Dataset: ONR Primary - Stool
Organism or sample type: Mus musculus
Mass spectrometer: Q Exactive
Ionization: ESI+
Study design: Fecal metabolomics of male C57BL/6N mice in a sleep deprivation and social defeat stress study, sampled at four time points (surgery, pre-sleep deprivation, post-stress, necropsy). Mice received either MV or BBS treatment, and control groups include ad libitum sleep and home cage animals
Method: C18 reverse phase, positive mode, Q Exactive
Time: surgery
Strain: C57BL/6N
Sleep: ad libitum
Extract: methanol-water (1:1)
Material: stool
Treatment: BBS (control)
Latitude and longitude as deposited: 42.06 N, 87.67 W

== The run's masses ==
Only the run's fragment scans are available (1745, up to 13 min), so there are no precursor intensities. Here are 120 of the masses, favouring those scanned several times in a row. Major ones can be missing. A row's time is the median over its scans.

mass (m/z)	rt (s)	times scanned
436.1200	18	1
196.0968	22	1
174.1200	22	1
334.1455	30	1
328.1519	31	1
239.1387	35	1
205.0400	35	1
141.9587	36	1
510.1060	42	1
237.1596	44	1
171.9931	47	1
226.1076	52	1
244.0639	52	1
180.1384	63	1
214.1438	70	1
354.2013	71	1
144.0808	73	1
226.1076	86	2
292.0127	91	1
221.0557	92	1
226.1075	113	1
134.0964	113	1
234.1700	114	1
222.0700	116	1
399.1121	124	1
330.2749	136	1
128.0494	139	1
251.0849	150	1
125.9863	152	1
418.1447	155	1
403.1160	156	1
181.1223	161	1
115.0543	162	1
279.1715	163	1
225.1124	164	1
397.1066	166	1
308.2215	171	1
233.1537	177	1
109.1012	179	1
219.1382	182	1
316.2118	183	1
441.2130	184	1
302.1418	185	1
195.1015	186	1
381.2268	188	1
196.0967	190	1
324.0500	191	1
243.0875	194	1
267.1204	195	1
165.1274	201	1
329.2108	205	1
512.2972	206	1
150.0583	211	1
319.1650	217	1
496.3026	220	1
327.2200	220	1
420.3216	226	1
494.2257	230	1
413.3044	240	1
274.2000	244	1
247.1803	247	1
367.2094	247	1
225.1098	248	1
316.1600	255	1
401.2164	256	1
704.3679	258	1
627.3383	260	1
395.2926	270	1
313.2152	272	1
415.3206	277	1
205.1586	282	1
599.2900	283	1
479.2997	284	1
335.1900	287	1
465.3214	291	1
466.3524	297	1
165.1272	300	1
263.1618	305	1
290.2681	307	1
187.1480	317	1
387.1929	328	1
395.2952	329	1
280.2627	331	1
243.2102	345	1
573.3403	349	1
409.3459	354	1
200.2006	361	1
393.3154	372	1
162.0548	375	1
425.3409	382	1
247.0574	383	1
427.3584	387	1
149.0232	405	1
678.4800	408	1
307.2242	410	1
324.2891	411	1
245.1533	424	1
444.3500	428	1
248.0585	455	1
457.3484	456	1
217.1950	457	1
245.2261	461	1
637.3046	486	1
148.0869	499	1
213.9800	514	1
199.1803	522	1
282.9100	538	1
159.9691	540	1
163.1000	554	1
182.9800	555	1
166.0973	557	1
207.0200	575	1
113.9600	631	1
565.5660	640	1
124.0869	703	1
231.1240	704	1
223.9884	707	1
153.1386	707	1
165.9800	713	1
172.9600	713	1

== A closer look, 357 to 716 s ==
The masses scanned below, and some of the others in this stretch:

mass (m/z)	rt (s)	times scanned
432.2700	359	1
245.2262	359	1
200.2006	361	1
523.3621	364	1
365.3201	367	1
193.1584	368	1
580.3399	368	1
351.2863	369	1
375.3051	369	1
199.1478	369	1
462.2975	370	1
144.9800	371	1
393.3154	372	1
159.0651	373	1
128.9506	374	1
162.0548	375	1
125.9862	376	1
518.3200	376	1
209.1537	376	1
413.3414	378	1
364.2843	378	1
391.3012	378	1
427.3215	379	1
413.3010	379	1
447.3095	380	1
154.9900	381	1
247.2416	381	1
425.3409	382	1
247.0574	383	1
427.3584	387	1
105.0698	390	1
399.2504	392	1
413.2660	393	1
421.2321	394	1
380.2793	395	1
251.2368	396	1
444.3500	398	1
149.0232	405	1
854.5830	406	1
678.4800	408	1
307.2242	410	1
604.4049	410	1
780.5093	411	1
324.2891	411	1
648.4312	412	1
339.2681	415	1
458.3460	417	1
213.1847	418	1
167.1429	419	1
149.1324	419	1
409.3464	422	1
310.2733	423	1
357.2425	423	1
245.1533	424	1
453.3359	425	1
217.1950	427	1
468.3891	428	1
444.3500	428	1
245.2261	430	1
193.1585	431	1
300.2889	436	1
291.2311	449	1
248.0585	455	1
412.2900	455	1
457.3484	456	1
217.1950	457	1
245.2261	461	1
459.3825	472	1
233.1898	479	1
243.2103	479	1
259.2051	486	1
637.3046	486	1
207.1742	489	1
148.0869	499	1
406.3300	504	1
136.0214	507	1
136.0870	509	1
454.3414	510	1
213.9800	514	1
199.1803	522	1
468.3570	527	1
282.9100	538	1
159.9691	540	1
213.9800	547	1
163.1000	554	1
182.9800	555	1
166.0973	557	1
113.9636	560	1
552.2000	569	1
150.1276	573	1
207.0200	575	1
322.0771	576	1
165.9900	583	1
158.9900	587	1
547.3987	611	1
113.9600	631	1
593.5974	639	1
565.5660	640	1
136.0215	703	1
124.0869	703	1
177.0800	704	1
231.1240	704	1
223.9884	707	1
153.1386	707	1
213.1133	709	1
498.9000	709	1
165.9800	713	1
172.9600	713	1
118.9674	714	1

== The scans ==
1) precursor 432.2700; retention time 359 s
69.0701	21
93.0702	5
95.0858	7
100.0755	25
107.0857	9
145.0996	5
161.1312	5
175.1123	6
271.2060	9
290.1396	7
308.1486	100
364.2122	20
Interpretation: Small ions: 107.0857 C8H11+, 100.0755 C5H10NO+, 95.0858 C7H11+, 93.0702 C7H9+, 69.0701 C5H9+.

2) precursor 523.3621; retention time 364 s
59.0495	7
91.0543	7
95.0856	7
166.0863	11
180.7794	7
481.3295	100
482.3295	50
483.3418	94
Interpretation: Ion formula probably C30H51O7+. A better scan would help confirm this. Some main peaks are unassigned, so the spectrum may be mixed.

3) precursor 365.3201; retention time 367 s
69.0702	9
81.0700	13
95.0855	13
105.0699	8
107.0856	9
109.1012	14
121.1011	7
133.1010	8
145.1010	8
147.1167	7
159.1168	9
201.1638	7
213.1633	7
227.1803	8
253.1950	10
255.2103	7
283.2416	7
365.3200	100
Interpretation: Ion formula C27H41+; adduct and structure open.
Annotated peaks:
69.0702: C5H9+
81.0700: C6H9+
95.0855: C7H11+
105.0699: C8H9+
107.0856: C8H11+
109.1012: C8H13+
121.1011: C9H13+
133.1010: C10H13+
145.1010: C11H13+
147.1167: C11H15+
159.1168: C12H15+
201.1638: C15H21+
213.1633: C16H21+
227.1803: C17H23+
253.1950: C19H25+
255.2103: C19H27+
283.2416: C21H31+ loss of C6H10
365.3200: precursor

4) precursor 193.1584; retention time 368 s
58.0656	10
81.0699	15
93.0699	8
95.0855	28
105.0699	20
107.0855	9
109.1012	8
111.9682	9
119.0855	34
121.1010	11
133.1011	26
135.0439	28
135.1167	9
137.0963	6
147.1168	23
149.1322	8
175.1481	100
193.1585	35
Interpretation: Ion C13H21O+, likely [M+H]+ of C13H20O; structure open.
Annotated peaks:
81.0699: C6H9+
93.0699: C7H9+
95.0855: C7H11+ loss of C6H10O
105.0699: C8H9+ loss of C5H12O
107.0855: C8H11+ loss of C5H10O
109.1012: C8H13+ loss of C5H8O
119.0855: C9H11+ loss of C4H10O
121.1010: C9H13+ loss of C4H8O
133.1011: C10H13+ loss of C3H8O
135.1167: C10H15+ loss of C3H6O
137.0963: C9H13O+ loss of C4H8
147.1168: C11H15+ loss of C2H6O
149.1322: C11H17+ loss of C2H4O
175.1481: C13H19+ loss of H2O
193.1585: precursor

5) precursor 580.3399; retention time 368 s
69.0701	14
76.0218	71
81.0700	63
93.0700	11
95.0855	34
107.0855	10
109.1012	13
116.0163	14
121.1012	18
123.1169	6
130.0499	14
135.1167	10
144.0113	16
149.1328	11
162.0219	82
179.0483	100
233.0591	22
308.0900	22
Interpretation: Ion formula probably C30H50N3O6S+.
Annotated peaks:
69.0701: C5H9+
76.0218: C2H6NS+
81.0700: C6H9+
93.0700: C7H9+
95.0855: C7H11+
107.0855: C8H11+
109.1012: C8H13+
116.0163: C4H6NOS+
121.1012: C9H13+
123.1169: C9H15+
130.0499: C5H8NO3+
135.1167: C10H15+
144.0113: C5H6NO2S+
149.1328: C11H17+
162.0219: C5H8NO3S+
308.0900: C10H18N3O6S+

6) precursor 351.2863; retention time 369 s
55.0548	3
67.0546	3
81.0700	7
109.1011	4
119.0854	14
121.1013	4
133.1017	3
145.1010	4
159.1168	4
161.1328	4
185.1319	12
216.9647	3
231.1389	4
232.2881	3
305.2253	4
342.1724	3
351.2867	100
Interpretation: Ion formula probably C20H40NaO3+. A better scan would help confirm this.
Annotated peaks:
55.0548: C4H7+
67.0546: C5H7+
81.0700: C6H9+
109.1011: C8H13+
119.0854: C9H11+
121.1013: C9H13+
133.1017: C10H13+
161.1328: C12H17+
351.2867: precursor
Possible structures for C20H40O3 [M+Na]+ (probability):
Glycol stearate, CCCCCCCCCCCCCCCCCC(=O)OCCO 0.14
methyl 19-hydroxynonadecanoate, COC(=O)CCCCCCCCCCCCCCCCCCO 0.05
none of these 0.81

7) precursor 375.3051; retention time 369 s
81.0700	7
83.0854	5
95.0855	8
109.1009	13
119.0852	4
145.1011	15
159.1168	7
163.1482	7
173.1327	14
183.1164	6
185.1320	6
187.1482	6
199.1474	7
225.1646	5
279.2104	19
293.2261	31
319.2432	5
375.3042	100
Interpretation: Ion formula probably C28H39+. This ion alone may not settle the call.
Annotated peaks:
81.0700: C6H9+
83.0854: C6H11+
95.0855: C7H11+
109.1009: C8H13+
119.0852: C9H11+
145.1011: C11H13+
159.1168: C12H15+
163.1482: C12H19+
173.1327: C13H17+
183.1164: C14H15+
185.1320: C14H17+
187.1482: C14H19+
199.1474: C15H19+
225.1646: C17H21+
279.2104: C21H27+ loss of C7H12
293.2261: C22H29+ loss of C6H10
319.2432: C24H31+ loss of C4H8
375.3042: precursor

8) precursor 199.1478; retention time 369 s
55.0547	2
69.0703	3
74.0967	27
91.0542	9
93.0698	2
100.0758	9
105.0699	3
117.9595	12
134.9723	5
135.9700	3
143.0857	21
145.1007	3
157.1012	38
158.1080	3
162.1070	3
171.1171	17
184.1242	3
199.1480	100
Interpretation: Ion formula probably C15H19+.
Annotated peaks:
55.0547: C4H7+
69.0703: C5H9+
91.0542: C7H7+
93.0698: C7H9+
105.0699: C8H9+ loss of C7H10
143.0857: C11H11+ loss of C4H8
145.1007: C11H13+ loss of C4H6
157.1012: C12H13+ loss of C3H6
171.1171: C13H15+ loss of C2H4
199.1480: precursor

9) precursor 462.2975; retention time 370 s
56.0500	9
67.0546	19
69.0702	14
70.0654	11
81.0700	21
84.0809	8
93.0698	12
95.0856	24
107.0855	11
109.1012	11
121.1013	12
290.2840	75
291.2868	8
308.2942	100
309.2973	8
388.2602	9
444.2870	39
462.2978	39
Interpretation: Probably LPE O-18:3, C23H44NO6P, as [M+H]+.
Annotated peaks:
56.0500: C3H6N+
67.0546: C5H7+
69.0702: C5H9+
70.0654: C4H8N+
81.0700: C6H9+
84.0809: C5H10N+
93.0698: C7H9+
95.0856: C7H11+
107.0855: C8H11+
109.1012: C8H13+
121.1013: C9H13+
290.2840: C20H36N+
308.2942: C20H38NO+
388.2602: C20H39NO4P+ loss of C3H6O2
444.2870: C23H43NO5P+ loss of H2O
462.2978: precursor

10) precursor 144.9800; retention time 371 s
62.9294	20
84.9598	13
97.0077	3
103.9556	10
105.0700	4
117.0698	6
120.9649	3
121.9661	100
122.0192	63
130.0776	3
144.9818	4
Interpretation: Reads as inorganic or metal-containing ion.

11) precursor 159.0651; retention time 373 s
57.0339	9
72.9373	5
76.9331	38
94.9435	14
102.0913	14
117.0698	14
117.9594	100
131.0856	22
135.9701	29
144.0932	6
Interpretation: Reads as inorganic or metal-containing ion. A better scan would help confirm this.

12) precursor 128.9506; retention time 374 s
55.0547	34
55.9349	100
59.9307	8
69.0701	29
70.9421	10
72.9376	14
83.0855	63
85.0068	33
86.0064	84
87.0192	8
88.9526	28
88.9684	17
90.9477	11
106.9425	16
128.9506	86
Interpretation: Reads as inorganic or metal-containing ion. A better scan would help confirm this.

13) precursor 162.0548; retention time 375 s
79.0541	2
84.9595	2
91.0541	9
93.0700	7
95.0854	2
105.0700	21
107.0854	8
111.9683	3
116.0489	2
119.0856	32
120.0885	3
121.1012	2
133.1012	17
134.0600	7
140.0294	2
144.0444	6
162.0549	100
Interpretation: Ion C9H8NO2+, likely [M+H]+ of C9H7NO2; structure open.

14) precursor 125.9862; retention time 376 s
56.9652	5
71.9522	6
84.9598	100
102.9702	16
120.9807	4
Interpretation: Reads as calcium adduct ion (CaC3H4NO2+).

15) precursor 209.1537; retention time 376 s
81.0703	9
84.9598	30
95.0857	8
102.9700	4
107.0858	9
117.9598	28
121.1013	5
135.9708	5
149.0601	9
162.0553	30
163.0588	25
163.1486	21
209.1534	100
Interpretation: Ion formula C13H21O2+; adduct and structure open. A better scan would help confirm this.

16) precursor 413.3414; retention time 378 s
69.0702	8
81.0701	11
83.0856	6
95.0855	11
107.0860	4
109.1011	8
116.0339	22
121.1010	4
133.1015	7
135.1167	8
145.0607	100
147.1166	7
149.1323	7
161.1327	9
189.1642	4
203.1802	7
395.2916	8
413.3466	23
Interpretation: Ion formula C28H45O2+; adduct and structure open. A better scan would help confirm this. Some main peaks are unassigned, so the spectrum may be mixed.

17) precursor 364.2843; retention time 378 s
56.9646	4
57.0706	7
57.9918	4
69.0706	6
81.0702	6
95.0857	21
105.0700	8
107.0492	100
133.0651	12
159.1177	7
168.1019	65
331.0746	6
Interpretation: Ion C22H38NO3+, likely [M+H]+ of C22H37NO3; structure open.
Annotated peaks:
57.0706: C4H9+
57.9918: CNO2+
69.0706: C5H9+
81.0702: C6H9+
95.0857: C7H11+
105.0700: C8H9+
107.0492: C7H7O+
133.0651: C9H9O+
159.1177: C12H15+
168.1019: C9H14NO2+
Possible structures for C22H37NO3 [M+H]+ (probability):
CCCCCCCCCCCCC(=O)NC(CO)Cc1ccc(O)cc1 (in silico) 0.23
none of these 0.77

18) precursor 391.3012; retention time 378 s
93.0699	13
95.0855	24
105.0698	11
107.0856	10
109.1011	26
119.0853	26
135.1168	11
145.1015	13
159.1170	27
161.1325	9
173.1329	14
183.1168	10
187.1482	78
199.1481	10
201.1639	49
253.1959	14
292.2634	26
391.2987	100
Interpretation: Ion formula probably C28H39O+.
Annotated peaks:
93.0699: C7H9+
95.0855: C7H11+
105.0698: C8H9+
107.0856: C8H11+
109.1011: C8H13+
119.0853: C9H11+
135.1168: C10H15+
145.1015: C11H13+
159.1170: C12H15+
161.1325: C12H17+
173.1329: C13H17+
183.1168: C14H15+
187.1482: C14H19+
199.1481: C15H19+
201.1639: C15H21+
253.1959: C19H25+
391.2987: precursor

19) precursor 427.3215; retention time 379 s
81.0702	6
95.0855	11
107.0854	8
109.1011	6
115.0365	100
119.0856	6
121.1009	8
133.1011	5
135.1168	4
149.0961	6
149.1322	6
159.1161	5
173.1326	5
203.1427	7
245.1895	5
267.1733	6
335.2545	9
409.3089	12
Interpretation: Ion formula C28H43O3+; adduct and structure open. A better scan would help confirm this.

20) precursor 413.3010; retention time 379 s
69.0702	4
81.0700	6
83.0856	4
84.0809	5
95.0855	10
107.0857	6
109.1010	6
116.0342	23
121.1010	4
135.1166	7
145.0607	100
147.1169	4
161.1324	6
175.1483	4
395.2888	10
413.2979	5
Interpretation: Ion C22H41N2O5+, likely [M+H]+ of C22H40N2O5; structure open. A better scan would help confirm this.
Annotated peaks:
69.0702: C5H9+
81.0700: C6H9+
83.0856: C6H11+
84.0809: C5H10N+
95.0855: C7H11+
107.0857: C8H11+
109.1010: C8H13+
116.0342: C4H6NO3+
121.1010: C9H13+
135.1166: C10H15+
145.0607: C5H9N2O3+
147.1169: C11H15+
161.1324: C12H17+
175.1483: C13H19+
395.2888: C22H39N2O4+ loss of H2O
413.2979: precursor

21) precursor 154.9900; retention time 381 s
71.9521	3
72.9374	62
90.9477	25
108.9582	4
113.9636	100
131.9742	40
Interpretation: Reads as inorganic or metal-containing ion.

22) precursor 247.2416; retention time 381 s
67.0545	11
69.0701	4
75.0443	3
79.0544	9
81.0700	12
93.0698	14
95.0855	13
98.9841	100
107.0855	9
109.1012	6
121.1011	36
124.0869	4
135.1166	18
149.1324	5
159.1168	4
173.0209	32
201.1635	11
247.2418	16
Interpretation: Ion formula C18H31+; adduct and structure open. Some main peaks are unassigned, so the spectrum may be mixed.

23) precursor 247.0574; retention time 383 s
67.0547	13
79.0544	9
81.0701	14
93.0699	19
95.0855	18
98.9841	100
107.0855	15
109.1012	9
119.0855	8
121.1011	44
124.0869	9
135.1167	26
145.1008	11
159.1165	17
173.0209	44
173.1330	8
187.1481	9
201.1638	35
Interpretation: Ion C6H16O8P+, likely [M+H]+ of C6H15O8P; structure open.

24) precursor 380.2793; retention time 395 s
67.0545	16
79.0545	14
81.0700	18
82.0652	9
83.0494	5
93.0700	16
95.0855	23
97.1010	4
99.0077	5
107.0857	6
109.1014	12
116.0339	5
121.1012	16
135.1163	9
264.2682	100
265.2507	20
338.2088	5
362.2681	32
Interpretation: Ion formula C22H38NO4+; adduct and structure open.
Annotated peaks:
67.0545: C5H7+
79.0545: C6H7+
81.0700: C6H9+
82.0652: C5H8N+
83.0494: C5H7O+
93.0700: C7H9+
95.0855: C7H11+
97.1010: C7H13+
99.0077: C4H3O3+
107.0857: C8H11+
109.1014: C8H13+
116.0339: C4H6NO3+
121.1012: C9H13+
135.1163: C10H15+
264.2682: C18H34N+
362.2681: C22H36NO3+ loss of H2O

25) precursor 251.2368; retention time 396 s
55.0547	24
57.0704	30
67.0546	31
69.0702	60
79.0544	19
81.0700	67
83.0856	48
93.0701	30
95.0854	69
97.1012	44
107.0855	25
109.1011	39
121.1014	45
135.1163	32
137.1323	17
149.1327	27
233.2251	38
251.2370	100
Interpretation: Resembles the [M+H-H2O]+ spectrum of FA 16:1 (m/z 237.2213); the precursor differs by +CH2. That gives C17H31O+. Probably one more CH2 (methylated form or homolog); the site is not known.
Annotated peaks:
55.0547: C4H7+
57.0704: C4H9+
67.0546: C5H7+
69.0702: C5H9+
79.0544: C6H7+
81.0700: C6H9+
83.0856: C6H11+
93.0701: C7H9+
95.0854: C7H11+
97.1012: C7H13+
107.0855: C8H11+
109.1011: C8H13+
121.1014: C9H13+
135.1163: C10H15+
137.1323: C10H17+
149.1327: C11H17+
251.2370: precursor

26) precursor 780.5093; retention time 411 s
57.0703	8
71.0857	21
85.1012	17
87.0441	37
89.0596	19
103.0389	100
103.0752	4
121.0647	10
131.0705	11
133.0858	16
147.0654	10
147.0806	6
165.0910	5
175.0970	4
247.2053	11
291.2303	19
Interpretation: Ion C39H74NO14+, likely [M+NH4]+ of C39H70O14; structure open. Class: Phenol ethers.
Annotated peaks:
57.0703: C4H9+
71.0857: C5H11+
85.1012: C6H13+
87.0441: C4H7O2+
89.0596: C4H9O2+
103.0389: C4H7O3+
103.0752: C5H11O2+
121.0647: C8H9O+
131.0705: C6H11O3+
133.0858: C6H13O3+
147.0654: C6H11O4+
147.0806: C10H11O+
165.0910: C10H13O2+
175.0970: C8H15O4+
247.2053: C17H27O+
Possible structures for C39H70O14 [M+NH4]+ (probability):
CCCCCCCCCc1ccc(OCCOCCOCCOCCOCCOCCOCCOCCOCCOCCOCCOCC(=O)O)cc1 0.43
CCC(C)CCC(CC)c1ccc(OCCOCCOCCOCCOCCOCCOCCOCCOCCOCCOCCOCC(=O)O)cc1 0.06
none of these 0.51

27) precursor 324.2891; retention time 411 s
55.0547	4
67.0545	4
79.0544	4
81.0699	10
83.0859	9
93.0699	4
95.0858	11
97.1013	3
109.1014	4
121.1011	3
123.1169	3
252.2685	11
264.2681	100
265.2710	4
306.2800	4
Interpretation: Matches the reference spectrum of Cer 18:1;O2/2:0: C20H39NO3, ion [M+H-H2O]+.
Annotated peaks:
67.0545: C5H7+
79.0544: C6H7+
81.0699: C6H9+
83.0859: C6H11+
93.0699: C7H9+
95.0858: C7H11+
97.1013: C7H13+
109.1014: C8H13+
121.1011: C9H13+
123.1169: C9H15+
252.2685: C17H34N+ loss of C3H4O2
264.2681: C18H34N+ loss of C2H4O2
306.2800: C20H36NO+ loss of H2O

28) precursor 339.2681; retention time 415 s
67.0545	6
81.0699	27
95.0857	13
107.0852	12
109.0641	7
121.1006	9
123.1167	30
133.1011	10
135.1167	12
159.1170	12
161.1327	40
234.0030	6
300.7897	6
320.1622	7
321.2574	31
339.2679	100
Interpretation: Ion formula C24H35O+; adduct and structure open.
Annotated peaks:
67.0545: C5H7+
81.0699: C6H9+
95.0857: C7H11+
107.0852: C8H11+
109.0641: C7H9O+
121.1006: C9H13+
123.1167: C9H15+
133.1011: C10H13+
135.1167: C10H15+
159.1170: C12H15+
161.1327: C12H17+
321.2574: C24H33+ loss of H2O
339.2679: precursor

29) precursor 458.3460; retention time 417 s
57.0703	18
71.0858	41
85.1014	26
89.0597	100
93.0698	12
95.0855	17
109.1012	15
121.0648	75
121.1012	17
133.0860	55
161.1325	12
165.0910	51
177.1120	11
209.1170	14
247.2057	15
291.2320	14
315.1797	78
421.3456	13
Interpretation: Ion C25H48NO6+, likely [M+NH4]+ of C25H44O6; structure open.
Annotated peaks:
57.0703: C4H9+
71.0858: C5H11+
85.1014: C6H13+
93.0698: C7H9+
95.0855: C7H11+
109.1012: C8H13+
121.0648: C8H9O+
121.1012: C9H13+
161.1325: C12H17+
165.0910: C10H13O2+
209.1170: C12H17O3+
247.2057: C17H27O+
315.1797: C16H27O6+
Possible structures for C25H44O6 [M+NH4]+ (probability):
CCCCCCC(C)(C)c1ccc(OCCOCCOCCOCCOCCO)cc1 0.15
CCCCCCCCCc1ccc(OCCOCCOCCOCCOCCO)cc1 0.12
none of these 0.73

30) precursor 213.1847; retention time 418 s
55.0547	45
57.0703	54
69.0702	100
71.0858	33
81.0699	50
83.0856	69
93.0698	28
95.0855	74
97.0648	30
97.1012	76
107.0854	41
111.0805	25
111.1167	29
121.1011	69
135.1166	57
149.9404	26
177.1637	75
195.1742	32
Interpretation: Ion formula C13H25O2+; adduct and structure open.
Annotated peaks:
55.0547: C4H7+
57.0703: C4H9+
69.0702: C5H9+
71.0858: C5H11+
81.0699: C6H9+
83.0856: C6H11+
93.0698: C7H9+
95.0855: C7H11+
97.0648: C6H9O+
97.1012: C7H13+
107.0854: C8H11+
111.0805: C7H11O+
111.1167: C8H15+
135.1166: C10H15+
177.1637: C13H21+ loss of 2 H2O
195.1742: C13H23O+ loss of H2O
Possible structures (probability):
13-Hydroxytridecanoic acid, O=C(O)CCCCCCCCCCCCO as [M+H-H2O]+ 0.04
delta-Tridecalactone, CCCCCCCCC1CCCC(=O)O1 as [M+H]+ 0.04
8-hydroxytridecanoic acid, CCCCCC(O)CCCCCCC(=O)O as [M+H-H2O]+ 0.03
none of these 0.89

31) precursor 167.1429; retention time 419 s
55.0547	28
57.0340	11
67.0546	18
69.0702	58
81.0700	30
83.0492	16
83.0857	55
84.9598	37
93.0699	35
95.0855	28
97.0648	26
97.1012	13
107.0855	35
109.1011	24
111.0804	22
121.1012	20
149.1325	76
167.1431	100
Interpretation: Ion formula C11H19O+; adduct and structure open.
Annotated peaks:
55.0547: C4H7+
57.0340: C3H5O+
67.0546: C5H7+
69.0702: C5H9+ loss of C6H10O
81.0700: C6H9+ loss of C5H10O
83.0492: C5H7O+ loss of C6H12
83.0857: C6H11+ loss of C5H8O
93.0699: C7H9+ loss of C4H10O
95.0855: C7H11+ loss of C4H8O
97.0648: C6H9O+ loss of C5H10
97.1012: C7H13+ loss of C4H6O
107.0855: C8H11+ loss of C3H8O
109.1011: C8H13+ loss of C3H6O
111.0804: C7H11O+ loss of C4H8
121.1012: C9H13+ loss of C2H6O
149.1325: C11H17+ loss of H2O
167.1431: precursor

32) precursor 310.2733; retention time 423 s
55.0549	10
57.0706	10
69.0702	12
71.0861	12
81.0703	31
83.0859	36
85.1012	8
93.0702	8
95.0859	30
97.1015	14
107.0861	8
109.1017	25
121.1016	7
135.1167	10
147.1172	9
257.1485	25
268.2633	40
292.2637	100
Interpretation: Ion formula C19H36NO2+; adduct and structure open.
Annotated peaks:
55.0549: C4H7+
57.0706: C4H9+
69.0702: C5H9+
71.0861: C5H11+
81.0703: C6H9+
83.0859: C6H11+
85.1012: C6H13+
93.0702: C7H9+
95.0859: C7H11+
97.1015: C7H13+
107.0861: C8H11+
109.1017: C8H13+
121.1016: C9H13+
135.1167: C10H15+
147.1172: C11H15+
268.2633: C17H34NO+ loss of C2H2O
292.2637: C19H34NO+ loss of H2O

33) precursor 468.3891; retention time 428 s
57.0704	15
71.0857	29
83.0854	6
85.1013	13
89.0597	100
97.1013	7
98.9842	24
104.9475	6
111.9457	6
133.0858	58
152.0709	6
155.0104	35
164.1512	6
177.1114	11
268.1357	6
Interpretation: Ion C24H54NO7+, likely [M+NH4]+ of C24H50O7; structure open. Class: Organooxygen compounds.
Annotated peaks:
57.0704: C4H9+
71.0857: C5H11+
83.0854: C6H11+
85.1013: C6H13+
97.1013: C7H13+
152.0709: C8H10NO2+
Possible structures for C24H50O7 [M+NH4]+ (probability):
Hexaethylene glycol monododecyl ether, CCCCCCCCCCCCOCCOCCOCCOCCOCCOCCO 0.50
none of these 0.50

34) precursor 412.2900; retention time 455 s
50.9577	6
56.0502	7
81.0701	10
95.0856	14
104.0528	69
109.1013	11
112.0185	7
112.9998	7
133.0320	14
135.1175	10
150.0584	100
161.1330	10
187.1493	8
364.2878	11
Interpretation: Ion C23H42NO3S+, likely [M+H]+ of C23H41NO3S; structure open. Class: Carboxylic acids and derivatives.
Annotated peaks:
56.0502: C3H6N+
81.0701: C6H9+
95.0856: C7H11+
104.0528: C4H10NS+
109.1013: C8H13+
133.0320: C5H9O2S+
135.1175: C10H15+
150.0584: C5H12NO2S+
161.1330: C12H17+

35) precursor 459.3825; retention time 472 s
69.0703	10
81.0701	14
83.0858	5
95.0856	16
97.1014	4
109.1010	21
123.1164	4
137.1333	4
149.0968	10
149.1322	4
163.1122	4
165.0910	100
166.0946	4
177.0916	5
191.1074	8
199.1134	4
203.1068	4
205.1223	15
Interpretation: Ion formula C30H51O3+; adduct and structure open. Class: Prenol lipids.
Annotated peaks:
69.0703: C5H9+
81.0701: C6H9+
83.0858: C6H11+
95.0856: C7H11+
109.1010: C8H13+
123.1164: C9H15+
149.0968: C10H13O+
165.0910: C10H13O2+
177.0916: C11H13O2+
191.1074: C12H15O2+
205.1223: C13H17O2+

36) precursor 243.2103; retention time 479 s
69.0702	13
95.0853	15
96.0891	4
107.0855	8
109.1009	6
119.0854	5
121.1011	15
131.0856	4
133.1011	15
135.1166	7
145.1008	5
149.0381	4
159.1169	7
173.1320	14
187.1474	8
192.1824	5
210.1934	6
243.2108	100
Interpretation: Ion formula C18H27+; adduct and structure open. A better scan would help confirm this.
Annotated peaks:
69.0702: C5H9+
95.0853: C7H11+
107.0855: C8H11+
109.1009: C8H13+
119.0854: C9H11+
121.1011: C9H13+
131.0856: C10H11+
133.1011: C10H13+
135.1166: C10H15+
145.1008: C11H13+ loss of C7H14
159.1169: C12H15+ loss of C6H12
173.1320: C13H17+ loss of C5H10
187.1474: C14H19+ loss of C4H8
243.2108: precursor

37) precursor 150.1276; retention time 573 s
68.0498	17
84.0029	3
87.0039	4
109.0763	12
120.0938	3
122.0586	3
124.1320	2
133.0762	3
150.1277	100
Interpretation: Ion formula C10H16N+; adduct and structure open.

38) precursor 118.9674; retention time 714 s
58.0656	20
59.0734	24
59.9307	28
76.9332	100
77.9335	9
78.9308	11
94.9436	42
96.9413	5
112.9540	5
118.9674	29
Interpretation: Reads as inorganic or metal-containing ion.

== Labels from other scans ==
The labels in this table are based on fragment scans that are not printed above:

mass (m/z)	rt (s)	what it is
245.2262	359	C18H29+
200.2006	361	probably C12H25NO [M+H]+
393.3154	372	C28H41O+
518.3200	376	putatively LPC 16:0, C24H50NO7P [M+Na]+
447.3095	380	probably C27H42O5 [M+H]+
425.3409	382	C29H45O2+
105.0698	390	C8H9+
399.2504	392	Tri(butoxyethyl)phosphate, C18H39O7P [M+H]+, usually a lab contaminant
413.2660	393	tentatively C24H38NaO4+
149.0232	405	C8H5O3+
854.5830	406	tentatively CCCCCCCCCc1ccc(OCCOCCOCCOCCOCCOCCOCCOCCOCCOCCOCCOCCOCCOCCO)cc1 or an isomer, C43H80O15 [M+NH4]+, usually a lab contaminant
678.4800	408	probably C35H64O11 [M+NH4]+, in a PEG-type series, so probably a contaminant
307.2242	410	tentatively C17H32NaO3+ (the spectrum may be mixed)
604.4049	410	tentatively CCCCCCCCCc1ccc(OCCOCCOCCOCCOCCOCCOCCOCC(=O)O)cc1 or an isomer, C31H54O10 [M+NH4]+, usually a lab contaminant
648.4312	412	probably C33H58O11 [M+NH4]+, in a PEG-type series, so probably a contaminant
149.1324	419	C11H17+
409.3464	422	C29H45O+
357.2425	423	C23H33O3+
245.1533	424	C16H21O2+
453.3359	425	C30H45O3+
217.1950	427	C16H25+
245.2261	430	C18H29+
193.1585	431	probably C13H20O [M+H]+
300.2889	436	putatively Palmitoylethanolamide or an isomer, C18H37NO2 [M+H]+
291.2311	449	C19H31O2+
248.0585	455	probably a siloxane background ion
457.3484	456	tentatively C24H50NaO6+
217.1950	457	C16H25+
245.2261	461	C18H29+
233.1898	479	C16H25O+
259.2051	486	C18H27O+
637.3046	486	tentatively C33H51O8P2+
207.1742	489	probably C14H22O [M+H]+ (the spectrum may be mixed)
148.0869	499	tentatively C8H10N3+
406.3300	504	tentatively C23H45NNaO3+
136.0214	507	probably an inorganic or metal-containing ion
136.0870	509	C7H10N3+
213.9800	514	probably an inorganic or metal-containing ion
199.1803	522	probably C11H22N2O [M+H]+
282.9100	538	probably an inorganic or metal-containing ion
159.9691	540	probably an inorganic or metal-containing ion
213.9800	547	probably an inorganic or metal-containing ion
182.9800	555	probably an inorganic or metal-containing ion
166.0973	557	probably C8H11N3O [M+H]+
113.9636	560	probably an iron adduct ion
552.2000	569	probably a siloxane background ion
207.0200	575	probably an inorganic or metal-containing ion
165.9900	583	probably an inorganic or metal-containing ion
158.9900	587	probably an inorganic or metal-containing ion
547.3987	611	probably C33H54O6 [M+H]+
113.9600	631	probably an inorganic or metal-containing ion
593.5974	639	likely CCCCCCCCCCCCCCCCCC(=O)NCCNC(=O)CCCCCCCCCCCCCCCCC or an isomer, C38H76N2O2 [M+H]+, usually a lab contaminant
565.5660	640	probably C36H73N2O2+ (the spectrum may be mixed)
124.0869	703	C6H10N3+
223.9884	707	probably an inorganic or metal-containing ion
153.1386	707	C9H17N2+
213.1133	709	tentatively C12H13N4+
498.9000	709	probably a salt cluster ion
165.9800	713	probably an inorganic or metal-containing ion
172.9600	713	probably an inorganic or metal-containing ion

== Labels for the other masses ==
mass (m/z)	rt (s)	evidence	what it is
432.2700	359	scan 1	no label
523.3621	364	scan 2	tentatively C30H51O7+ (the spectrum may be mixed)
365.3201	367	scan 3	C27H41+
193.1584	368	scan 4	probably C13H20O [M+H]+
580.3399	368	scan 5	tentatively C30H50N3O6S+
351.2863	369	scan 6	tentatively C20H40NaO3+
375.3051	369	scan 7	tentatively C28H39+
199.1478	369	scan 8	tentatively C15H19+
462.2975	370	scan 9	likely LPE O-18:3, C23H44NO6P [M+H]+
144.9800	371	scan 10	probably an inorganic or metal-containing ion
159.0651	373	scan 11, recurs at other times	probably an inorganic or metal-containing ion (perhaps background, or a peak's tail)
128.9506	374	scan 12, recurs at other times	probably an inorganic or metal-containing ion (perhaps background, or a peak's tail)
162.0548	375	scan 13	probably C9H7NO2 [M+H]+
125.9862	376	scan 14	probably a calcium adduct ion
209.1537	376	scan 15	probably C13H21O2+
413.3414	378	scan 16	probably C28H45O2+ (the spectrum may be mixed)
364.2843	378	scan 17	probably C22H37NO3 [M+H]+
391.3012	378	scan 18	tentatively C28H39O+
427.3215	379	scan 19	probably C28H43O3+
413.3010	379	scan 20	probably C22H40N2O5 [M+H]+
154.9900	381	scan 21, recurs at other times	probably an inorganic or metal-containing ion (perhaps background, or a peak's tail)
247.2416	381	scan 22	probably C18H31+ (the spectrum may be mixed)
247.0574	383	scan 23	probably C6H15O8P [M+H]+
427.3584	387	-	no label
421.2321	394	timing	probably [M+Na]+ of the molecule that gives 399.2504 (Tri(butoxyethyl)phosphate), usually a lab contaminant
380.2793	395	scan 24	C22H38NO4+
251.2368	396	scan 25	C17H31O+
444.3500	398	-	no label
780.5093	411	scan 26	probably C39H70O14 [M+NH4]+, in a PEG-type series, so probably a contaminant
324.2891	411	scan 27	putatively Cer 18:1;O2/2:0, C20H39NO3 [M+H-H2O]+
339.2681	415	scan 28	C24H35O+
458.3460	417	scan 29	probably C25H44O6 [M+NH4]+, in a PEG-type series, so probably a contaminant
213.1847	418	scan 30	C13H25O2+
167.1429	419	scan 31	C11H19O+
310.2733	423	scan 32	C19H36NO2+
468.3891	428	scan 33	probably C24H50O7 [M+NH4]+
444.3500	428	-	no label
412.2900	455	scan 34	probably C23H41NO3S [M+H]+
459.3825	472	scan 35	C30H51O3+
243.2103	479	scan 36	probably C18H27+
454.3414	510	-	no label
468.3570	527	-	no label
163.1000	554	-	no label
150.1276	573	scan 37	probably C10H16N+
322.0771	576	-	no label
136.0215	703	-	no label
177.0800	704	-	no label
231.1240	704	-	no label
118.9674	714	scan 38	probably an inorganic or metal-containing ion

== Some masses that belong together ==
- At 392 s, 2 masses probably come from one molecule, Tri(butoxyethyl)phosphate (C18H39O7P), usually a lab contaminant: 399.2504 [M+H]+ and 421.2321 [M+Na]+.